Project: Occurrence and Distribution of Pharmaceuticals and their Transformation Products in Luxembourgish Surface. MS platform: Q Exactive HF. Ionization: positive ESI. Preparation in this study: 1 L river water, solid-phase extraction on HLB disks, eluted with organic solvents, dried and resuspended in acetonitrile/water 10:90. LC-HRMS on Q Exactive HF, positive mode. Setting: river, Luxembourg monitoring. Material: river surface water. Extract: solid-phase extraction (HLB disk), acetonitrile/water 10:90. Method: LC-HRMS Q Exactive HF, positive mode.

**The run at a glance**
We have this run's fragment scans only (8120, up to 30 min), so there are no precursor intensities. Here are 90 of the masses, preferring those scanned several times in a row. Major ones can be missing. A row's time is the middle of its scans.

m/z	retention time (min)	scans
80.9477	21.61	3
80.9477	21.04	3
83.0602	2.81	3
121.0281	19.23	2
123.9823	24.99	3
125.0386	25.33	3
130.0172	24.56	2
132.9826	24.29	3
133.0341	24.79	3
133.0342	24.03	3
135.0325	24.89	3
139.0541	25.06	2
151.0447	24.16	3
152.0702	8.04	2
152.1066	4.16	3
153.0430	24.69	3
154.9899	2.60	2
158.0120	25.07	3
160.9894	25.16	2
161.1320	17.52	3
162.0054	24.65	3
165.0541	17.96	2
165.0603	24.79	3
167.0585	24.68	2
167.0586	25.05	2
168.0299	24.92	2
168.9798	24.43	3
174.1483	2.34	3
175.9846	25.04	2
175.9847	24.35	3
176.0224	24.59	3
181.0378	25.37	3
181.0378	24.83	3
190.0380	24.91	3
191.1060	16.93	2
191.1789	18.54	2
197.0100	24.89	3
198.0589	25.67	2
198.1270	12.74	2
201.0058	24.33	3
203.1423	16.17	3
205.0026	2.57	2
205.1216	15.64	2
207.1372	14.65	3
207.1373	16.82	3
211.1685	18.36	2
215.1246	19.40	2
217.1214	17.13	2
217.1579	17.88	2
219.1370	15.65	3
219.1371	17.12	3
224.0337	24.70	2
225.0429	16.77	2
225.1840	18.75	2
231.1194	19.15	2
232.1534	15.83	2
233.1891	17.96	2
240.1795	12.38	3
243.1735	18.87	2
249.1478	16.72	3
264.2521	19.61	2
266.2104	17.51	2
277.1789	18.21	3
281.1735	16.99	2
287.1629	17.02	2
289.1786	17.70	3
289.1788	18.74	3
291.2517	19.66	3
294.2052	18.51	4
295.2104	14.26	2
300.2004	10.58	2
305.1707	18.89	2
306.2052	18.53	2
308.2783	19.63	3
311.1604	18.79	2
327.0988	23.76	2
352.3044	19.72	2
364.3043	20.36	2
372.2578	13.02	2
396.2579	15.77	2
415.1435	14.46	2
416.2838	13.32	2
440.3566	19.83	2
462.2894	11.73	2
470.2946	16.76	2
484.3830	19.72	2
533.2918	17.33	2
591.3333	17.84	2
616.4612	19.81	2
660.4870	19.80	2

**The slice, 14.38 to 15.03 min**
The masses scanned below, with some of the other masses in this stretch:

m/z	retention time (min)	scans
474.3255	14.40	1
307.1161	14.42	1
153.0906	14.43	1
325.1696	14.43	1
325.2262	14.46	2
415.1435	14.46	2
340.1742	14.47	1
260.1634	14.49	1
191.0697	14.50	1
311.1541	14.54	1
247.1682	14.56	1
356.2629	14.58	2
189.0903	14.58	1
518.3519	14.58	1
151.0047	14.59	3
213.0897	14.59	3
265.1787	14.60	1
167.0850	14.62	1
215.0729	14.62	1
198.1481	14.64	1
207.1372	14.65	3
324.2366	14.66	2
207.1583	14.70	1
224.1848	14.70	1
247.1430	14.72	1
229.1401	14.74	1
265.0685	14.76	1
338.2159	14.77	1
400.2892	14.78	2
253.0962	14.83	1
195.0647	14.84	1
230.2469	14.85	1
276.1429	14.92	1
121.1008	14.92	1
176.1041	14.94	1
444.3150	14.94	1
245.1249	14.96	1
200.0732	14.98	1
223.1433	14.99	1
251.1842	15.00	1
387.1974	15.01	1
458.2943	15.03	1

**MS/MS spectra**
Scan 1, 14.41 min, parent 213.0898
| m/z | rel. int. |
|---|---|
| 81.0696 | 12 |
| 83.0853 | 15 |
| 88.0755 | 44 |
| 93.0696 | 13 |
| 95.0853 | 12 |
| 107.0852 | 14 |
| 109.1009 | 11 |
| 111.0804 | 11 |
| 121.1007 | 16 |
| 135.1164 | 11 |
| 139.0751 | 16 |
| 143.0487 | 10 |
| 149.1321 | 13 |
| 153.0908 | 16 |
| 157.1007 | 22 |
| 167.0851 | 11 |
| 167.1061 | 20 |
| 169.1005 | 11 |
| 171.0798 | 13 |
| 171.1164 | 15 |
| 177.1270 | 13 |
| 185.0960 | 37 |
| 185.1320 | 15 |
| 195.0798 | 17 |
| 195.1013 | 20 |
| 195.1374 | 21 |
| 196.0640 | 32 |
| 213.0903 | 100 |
Best ion formula, uncertain: C14H13O2+. This spectrum alone may not be enough to confirm it.

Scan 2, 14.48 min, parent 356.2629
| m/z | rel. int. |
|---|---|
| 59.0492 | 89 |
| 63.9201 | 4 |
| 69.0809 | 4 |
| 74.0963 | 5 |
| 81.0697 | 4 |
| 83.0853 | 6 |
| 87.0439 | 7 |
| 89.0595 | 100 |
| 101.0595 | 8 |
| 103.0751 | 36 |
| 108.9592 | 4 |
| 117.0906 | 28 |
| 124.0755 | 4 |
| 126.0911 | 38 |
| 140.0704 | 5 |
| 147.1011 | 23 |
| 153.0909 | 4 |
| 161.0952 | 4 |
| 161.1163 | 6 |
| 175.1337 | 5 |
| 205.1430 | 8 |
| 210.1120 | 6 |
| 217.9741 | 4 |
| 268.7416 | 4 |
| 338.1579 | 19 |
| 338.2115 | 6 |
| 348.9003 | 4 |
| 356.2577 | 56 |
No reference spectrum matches. No formula scored well. Small ions: 89.0595 C4H9O2+, 87.0439 C4H7O2+, 83.0853 C6H11+, 74.0963 C4H12N+, 59.0492 C3H7O+. Possible markers: 89.0595 (polyethylene glycol unit).

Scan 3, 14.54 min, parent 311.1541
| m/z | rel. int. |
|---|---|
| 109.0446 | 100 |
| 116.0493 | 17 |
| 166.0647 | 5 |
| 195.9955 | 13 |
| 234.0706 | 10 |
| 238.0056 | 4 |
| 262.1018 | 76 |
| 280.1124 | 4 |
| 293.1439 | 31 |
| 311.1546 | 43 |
Level 3: C19H19FN2O | [M+H]+ | N-desmethyl-citalopram or isomer | CNCCCC1(c2ccc(F)cc2)OCc2cc(C#N)ccc21.
Assigned peaks:
109.0446 C7H6F+
166.0647 C12H8N+
234.0706 C16H9FN+
262.1018 C18H13FN+
293.1439 C19H18FN2+
311.1546 C19H20FN2O+ precursor

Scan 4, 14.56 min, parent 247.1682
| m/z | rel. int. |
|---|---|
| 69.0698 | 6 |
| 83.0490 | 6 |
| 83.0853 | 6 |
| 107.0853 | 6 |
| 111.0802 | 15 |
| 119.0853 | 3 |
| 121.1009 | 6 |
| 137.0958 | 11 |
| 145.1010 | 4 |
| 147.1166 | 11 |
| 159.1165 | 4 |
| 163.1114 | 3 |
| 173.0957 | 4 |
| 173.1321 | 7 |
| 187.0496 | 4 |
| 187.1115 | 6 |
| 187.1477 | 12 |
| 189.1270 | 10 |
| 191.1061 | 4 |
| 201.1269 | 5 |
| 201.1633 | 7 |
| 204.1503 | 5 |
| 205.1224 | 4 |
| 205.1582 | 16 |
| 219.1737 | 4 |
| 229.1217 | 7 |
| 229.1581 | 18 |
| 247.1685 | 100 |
The ion is C16H23O2+. Estimated probability 1.00.
Assigned peaks:
69.0698 C5H9+
83.0490 C5H7O+
83.0853 C6H11+
107.0853 C8H11+
111.0802 C7H11O+
119.0853 C9H11+
121.1009 C9H13+
137.0958 C9H13O+
145.1010 C11H13+
147.1166 C11H15+
159.1165 C12H15+
163.1114 C11H15O+
173.0957 C12H13O+
173.1321 C13H17+
187.1115 C13H15O+
187.1477 C14H19+
189.1270 C13H17O+
191.1061 C12H15O2+
201.1269 C14H17O+
201.1633 C15H21+
204.1503 C14H20O+•
205.1224 C13H17O2+
205.1582 C14H21O+
219.1737 C15H23O+
229.1581 C16H21O+
247.1685 C16H23O2+ precursor

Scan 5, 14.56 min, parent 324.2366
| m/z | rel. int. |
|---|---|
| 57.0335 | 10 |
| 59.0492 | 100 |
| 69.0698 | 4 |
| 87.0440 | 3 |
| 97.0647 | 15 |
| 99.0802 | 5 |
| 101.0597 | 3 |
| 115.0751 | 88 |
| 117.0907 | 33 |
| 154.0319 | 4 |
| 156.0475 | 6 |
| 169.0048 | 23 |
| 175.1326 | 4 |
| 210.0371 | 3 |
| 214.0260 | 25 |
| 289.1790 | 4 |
Best ion formula, uncertain: C15H34NO6+. Estimated probability 0.69.
Assigned peaks:
57.0335 C3H5O+
59.0492 C3H7O+
97.0647 C6H9O+
99.0802 C6H11O+
115.0751 C6H11O2+
117.0907 C6H13O2+
175.1326 C9H19O3+

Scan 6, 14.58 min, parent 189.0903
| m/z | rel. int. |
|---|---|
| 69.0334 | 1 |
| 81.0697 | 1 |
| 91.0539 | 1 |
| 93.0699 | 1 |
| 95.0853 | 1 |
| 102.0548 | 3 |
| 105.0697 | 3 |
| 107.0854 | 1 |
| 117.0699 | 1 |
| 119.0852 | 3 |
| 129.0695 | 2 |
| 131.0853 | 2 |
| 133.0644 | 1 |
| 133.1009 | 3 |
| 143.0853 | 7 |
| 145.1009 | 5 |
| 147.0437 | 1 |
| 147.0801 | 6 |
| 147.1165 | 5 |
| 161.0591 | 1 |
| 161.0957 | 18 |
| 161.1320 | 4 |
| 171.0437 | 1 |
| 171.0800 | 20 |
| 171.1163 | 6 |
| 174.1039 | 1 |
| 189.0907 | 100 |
The ion is C12H13O2+. Estimated probability 0.99.
Assigned peaks:
69.0334 C4H5O+
81.0697 C6H9+
93.0699 C7H9+
105.0697 C8H9+
117.0699 C9H9+
119.0852 C9H11+
129.0695 C10H9+
131.0853 C10H11+
133.0644 C9H9O+
133.1009 C10H13+
143.0853 C11H11+
145.1009 C11H13+
147.0437 C9H7O2+
147.0801 C10H11O+
161.0591 C10H9O2+
161.0957 C11H13O+
171.0800 C12H11O+
189.0907 C12H13O2+ precursor

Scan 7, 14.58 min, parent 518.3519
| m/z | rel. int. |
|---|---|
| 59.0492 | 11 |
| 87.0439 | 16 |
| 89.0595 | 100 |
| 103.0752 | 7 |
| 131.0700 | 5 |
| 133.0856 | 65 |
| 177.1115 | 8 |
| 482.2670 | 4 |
C23H52NO11+; most likely C23H48O11 as [M+NH4]+. No structure assigned. Estimated probability 0.97. Class: Organooxygen compounds.
Assigned peaks:
59.0492 C3H7O+
87.0439 C4H7O2+
89.0595 C4H9O2+
103.0752 C5H11O2+
131.0700 C6H11O3+
133.0856 C6H13O3+
177.1115 C8H17O4+

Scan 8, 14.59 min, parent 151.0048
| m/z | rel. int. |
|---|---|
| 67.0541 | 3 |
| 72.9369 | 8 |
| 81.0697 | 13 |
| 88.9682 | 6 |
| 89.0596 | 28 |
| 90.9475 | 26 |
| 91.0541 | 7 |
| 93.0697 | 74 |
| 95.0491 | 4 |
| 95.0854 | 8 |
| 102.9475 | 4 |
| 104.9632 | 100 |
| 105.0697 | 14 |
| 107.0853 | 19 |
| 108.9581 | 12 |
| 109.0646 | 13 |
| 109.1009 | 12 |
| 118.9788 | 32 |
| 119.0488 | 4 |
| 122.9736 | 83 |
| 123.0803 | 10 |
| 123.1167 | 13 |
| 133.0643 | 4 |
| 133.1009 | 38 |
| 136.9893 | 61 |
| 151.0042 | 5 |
Likely inorganic or metal-containing ion. Estimated probability 0.80.

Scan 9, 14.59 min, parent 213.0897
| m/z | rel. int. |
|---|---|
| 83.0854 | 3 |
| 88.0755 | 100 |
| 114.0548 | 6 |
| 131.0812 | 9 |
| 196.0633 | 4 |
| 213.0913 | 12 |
Best ion formula, uncertain: C14H13O2+. This spectrum alone may not be enough to confirm it. Much of the strong signal is not assigned to this ion.

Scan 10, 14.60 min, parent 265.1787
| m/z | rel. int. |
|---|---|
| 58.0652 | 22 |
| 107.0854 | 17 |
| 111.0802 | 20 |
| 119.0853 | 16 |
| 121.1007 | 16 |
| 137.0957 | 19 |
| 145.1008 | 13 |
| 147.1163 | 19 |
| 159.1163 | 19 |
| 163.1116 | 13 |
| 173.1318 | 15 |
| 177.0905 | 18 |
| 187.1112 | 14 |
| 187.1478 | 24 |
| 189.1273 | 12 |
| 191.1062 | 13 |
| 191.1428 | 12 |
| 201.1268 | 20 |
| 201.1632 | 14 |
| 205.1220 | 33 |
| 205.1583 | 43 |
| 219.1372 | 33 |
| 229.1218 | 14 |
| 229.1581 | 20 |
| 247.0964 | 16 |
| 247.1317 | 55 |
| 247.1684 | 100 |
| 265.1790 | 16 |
The ion is C16H25O3+. Estimated probability 0.99.
Assigned peaks:
107.0854 C8H11+
111.0802 C7H11O+
119.0853 C9H11+
121.1007 C9H13+
137.0957 C9H13O+
145.1008 C11H13+
147.1163 C11H15+
159.1163 C12H15+
163.1116 C11H15O+
173.1318 C13H17+
177.0905 C11H13O2+
187.1112 C13H15O+
187.1478 C14H19+
189.1273 C13H17O+
191.1062 C12H15O2+
191.1428 C13H19O+
201.1268 C14H17O+
201.1632 C15H21+
205.1220 C13H17O2+
205.1583 C14H21O+
219.1372 C14H19O2+
229.1581 C16H21O+
247.1684 C16H23O2+
265.1790 C16H25O3+ precursor

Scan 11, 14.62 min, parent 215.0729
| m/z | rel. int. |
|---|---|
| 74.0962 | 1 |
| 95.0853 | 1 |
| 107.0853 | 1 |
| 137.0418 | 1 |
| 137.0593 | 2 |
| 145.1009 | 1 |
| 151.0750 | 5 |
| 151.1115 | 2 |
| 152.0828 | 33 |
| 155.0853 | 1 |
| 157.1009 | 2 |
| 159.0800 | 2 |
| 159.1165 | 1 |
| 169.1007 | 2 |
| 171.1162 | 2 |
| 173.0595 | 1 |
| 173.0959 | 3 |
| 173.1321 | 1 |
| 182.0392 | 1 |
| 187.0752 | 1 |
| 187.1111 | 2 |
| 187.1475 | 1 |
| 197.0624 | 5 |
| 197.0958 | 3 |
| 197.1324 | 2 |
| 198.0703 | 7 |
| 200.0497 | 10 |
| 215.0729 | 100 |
C10H15O3S+; most likely C10H14O3S as [M+H]+. No structure assigned. Estimated probability 0.99.
Assigned peaks:
95.0853 C7H11+
107.0853 C8H11+
137.0593 C8H9O2+
151.0750 C9H11O2+
151.1115 C10H15O+
152.0828 C9H12O2+•
197.0624 C10H13O2S+
198.0703 C10H14O2S+•
200.0497 C9H12O3S+•
215.0729 C10H15O3S+ precursor
Possible structures for C10H14O3S [M+H]+ (probability):
Tolmesoxide, COc1cc(C)c([S+](C)[O-])cc1OC, p=0.17
none of these, p=0.83

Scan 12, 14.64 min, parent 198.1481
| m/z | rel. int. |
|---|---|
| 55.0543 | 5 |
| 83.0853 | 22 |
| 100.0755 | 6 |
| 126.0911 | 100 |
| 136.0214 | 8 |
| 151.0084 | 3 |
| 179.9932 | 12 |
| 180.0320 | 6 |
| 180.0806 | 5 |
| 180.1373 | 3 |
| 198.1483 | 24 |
The ion is C11H20NO2+. Estimated probability 1.00.
Assigned peaks:
55.0543 C4H7+
83.0853 C6H11+
100.0755 C5H10NO+
126.0911 C7H12NO+
198.1483 C11H20NO2+ precursor

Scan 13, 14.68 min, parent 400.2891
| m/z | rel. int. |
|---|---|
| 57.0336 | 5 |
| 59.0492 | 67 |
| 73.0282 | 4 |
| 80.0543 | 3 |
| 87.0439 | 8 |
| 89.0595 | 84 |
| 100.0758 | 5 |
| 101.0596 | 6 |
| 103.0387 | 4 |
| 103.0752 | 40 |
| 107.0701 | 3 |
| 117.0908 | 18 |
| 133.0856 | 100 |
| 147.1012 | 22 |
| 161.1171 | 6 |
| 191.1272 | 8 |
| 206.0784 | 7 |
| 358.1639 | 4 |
C18H42NO8+; most likely C18H38O8 as [M+NH4]+. No structure assigned. Estimated probability 0.96. Class: Organooxygen compounds.
Assigned peaks:
57.0336 C3H5O+
59.0492 C3H7O+
87.0439 C4H7O2+
89.0595 C4H9O2+
101.0596 C5H9O2+
103.0752 C5H11O2+
117.0908 C6H13O2+
133.0856 C6H13O3+
147.1012 C7H15O3+
161.1171 C8H17O3+
191.1272 C9H19O4+

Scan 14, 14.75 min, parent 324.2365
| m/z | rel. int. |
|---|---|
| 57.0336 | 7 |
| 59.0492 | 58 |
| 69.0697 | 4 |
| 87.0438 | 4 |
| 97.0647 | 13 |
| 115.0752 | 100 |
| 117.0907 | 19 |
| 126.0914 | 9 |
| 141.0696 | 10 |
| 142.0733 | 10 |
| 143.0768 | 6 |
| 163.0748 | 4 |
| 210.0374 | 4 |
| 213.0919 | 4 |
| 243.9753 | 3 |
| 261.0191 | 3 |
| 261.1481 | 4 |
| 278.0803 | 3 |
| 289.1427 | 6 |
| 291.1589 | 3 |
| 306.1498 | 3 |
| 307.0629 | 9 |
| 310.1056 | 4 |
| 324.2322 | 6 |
C15H34NO6+; most likely C15H30O6 as [M+NH4]+. No structure assigned. Estimated probability 0.94.
Assigned peaks:
57.0336 C3H5O+
59.0492 C3H7O+
69.0697 C5H9+
97.0647 C6H9O+
115.0752 C6H11O2+
117.0907 C6H13O2+
141.0696 C11H9+

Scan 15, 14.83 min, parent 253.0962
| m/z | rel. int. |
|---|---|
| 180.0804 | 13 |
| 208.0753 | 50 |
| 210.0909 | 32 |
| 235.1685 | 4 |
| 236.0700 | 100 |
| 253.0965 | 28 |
C15H13N2O2+; most likely C15H12N2O2 as [M+H]+. No structure assigned. Estimated probability 0.99. Class: Benzazepines.
Assigned peaks:
180.0804 C13H10N+
208.0753 C14H10NO+
210.0909 C14H12NO+
236.0700 C15H10NO2+
253.0965 C15H13N2O2+ precursor

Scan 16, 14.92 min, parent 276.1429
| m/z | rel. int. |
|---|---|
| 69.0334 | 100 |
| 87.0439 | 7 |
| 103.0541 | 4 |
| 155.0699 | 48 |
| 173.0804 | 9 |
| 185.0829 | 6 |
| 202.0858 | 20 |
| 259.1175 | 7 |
C12H22NO6+; most likely C12H18O6 as [M+NH4]+. No structure assigned. Estimated probability 0.95.
Assigned peaks:
69.0334 C4H5O+
87.0439 C4H7O2+
155.0699 C8H11O3+
173.0804 C8H13O4+
259.1175 C12H19O6+
Possible structures for C12H18O6 [M+NH4]+ (probability):
3,8,12-trimethyl-1,5,9-trioxacyclododecane-2,6,10-trione, CC1CC(=O)OCC(C)C(=O)OC(C)CC(=O)O1, p=0.10
C=C(C)C(=O)OCC(O)C(O)COC(=O)C(=C)C, p=0.08
4,8,12-trimethyl-1,5,9-trioxacyclododecane-2,6,10-trione, CC1CC(=O)OC(C)CC(=O)OC(C)CC(=O)O1, p=0.08
CC=CC(=O)OCC(O)C(O)COC(=O)C=CC, p=0.07
3-[3-[(Z)-but-2-enoyl]oxybutanoyloxy]butanoic acid, CC=CC(=O)OC(C)CC(=O)OC(C)CC(=O)O, p=0.05
none of these, p=0.62

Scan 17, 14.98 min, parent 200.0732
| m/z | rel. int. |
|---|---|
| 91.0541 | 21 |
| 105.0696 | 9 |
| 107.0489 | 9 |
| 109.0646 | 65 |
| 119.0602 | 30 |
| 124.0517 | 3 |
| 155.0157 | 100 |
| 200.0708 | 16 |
The ion is C9H14NO2S+. Estimated probability 1.00. Class: Benzene and substituted derivatives.
Assigned peaks:
91.0541 C7H7+
105.0696 C8H9+
107.0489 C7H7O+
109.0646 C7H9O+
155.0157 C7H7O2S+

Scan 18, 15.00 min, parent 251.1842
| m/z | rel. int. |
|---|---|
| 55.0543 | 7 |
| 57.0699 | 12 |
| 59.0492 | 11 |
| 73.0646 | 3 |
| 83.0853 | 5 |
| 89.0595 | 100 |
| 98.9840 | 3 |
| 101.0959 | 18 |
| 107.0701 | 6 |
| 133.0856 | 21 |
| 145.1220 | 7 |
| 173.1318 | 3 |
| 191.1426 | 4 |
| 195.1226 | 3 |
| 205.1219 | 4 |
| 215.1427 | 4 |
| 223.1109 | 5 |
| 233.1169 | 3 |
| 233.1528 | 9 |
Tentative: Tetraethyleneglycol monobutyl ether (C12H26O5, [M+H]+), CCCCOCCOCCOCCOCCO, or a close isomer.
Assigned peaks:
55.0543 C4H7+
57.0699 C4H9+
59.0492 C3H7O+
73.0646 C4H9O+
83.0853 C6H11+
89.0595 C4H9O2+
101.0959 C6H13O+
107.0701 C4H11O3+
133.0856 C6H13O3+
145.1220 C8H17O2+
195.1226 C8H19O5+

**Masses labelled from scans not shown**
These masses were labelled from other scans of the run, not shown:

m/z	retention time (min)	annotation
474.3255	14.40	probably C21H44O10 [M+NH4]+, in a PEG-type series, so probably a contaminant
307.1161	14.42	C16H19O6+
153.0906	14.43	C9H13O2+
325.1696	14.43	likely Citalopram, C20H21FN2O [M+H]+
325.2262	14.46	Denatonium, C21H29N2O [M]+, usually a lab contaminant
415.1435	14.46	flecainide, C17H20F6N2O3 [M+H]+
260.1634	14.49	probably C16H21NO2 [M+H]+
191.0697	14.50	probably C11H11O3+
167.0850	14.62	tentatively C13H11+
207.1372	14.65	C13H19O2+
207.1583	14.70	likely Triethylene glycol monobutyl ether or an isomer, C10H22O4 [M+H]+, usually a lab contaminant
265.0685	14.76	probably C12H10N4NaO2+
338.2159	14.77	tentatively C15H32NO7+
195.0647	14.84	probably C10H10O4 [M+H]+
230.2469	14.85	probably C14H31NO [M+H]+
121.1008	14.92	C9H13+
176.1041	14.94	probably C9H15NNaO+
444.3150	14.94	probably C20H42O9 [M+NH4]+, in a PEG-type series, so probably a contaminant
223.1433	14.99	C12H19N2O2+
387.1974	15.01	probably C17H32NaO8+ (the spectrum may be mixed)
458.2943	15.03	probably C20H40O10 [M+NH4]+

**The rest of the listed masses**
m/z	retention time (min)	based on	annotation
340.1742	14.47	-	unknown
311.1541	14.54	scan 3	tentatively N-desmethyl-citalopram or an isomer, C19H19FN2O [M+H]+
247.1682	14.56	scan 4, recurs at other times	C16H23O2+ (perhaps background, or a peak's tail)
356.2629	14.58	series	probably a PEG-type polymer or detergent, one of a series with steps of C2H4O
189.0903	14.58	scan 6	C12H13O2+
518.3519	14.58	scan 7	probably C23H48O11 [M+NH4]+, in a PEG-type series, so probably a contaminant
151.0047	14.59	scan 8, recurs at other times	probably an inorganic or metal-containing ion (perhaps background, or a peak's tail)
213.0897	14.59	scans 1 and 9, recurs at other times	tentatively C14H13O2+ (perhaps background, or a peak's tail)
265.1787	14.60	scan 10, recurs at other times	C16H25O3+ (perhaps background, or a peak's tail)
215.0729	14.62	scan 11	probably C10H14O3S [M+H]+
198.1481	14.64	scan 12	C11H20NO2+
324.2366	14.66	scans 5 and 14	probably C15H30O6 [M+NH4]+
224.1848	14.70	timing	probably [M+NH4]+ of the molecule that gives 207.1583 (likely Triethylene glycol monobutyl ether or an isomer), usually a lab contaminant
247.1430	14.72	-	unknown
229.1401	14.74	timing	probably [M+Na]+ of the molecule that gives 207.1583 (likely Triethylene glycol monobutyl ether or an isomer), usually a lab contaminant
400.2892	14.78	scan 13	probably C18H38O8 [M+NH4]+, in a PEG-type series, so probably a contaminant
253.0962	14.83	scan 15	probably C15H12N2O2 [M+H]+
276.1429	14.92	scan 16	probably C12H18O6 [M+NH4]+
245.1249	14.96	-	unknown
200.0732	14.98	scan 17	C9H14NO2S+
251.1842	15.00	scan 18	tentatively Tetraethyleneglycol monobutyl ether or an isomer, C12H26O5 [M+H]+, usually a lab contaminant

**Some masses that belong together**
- At 14.70 min, 3 masses probably come from one molecule, likely Triethylene glycol monobutyl ether or an isomer (C10H22O4), usually a lab contaminant: 207.1583 [M+H]+, 229.1401 [M+Na]+ and 224.1848 [M+NH4]+.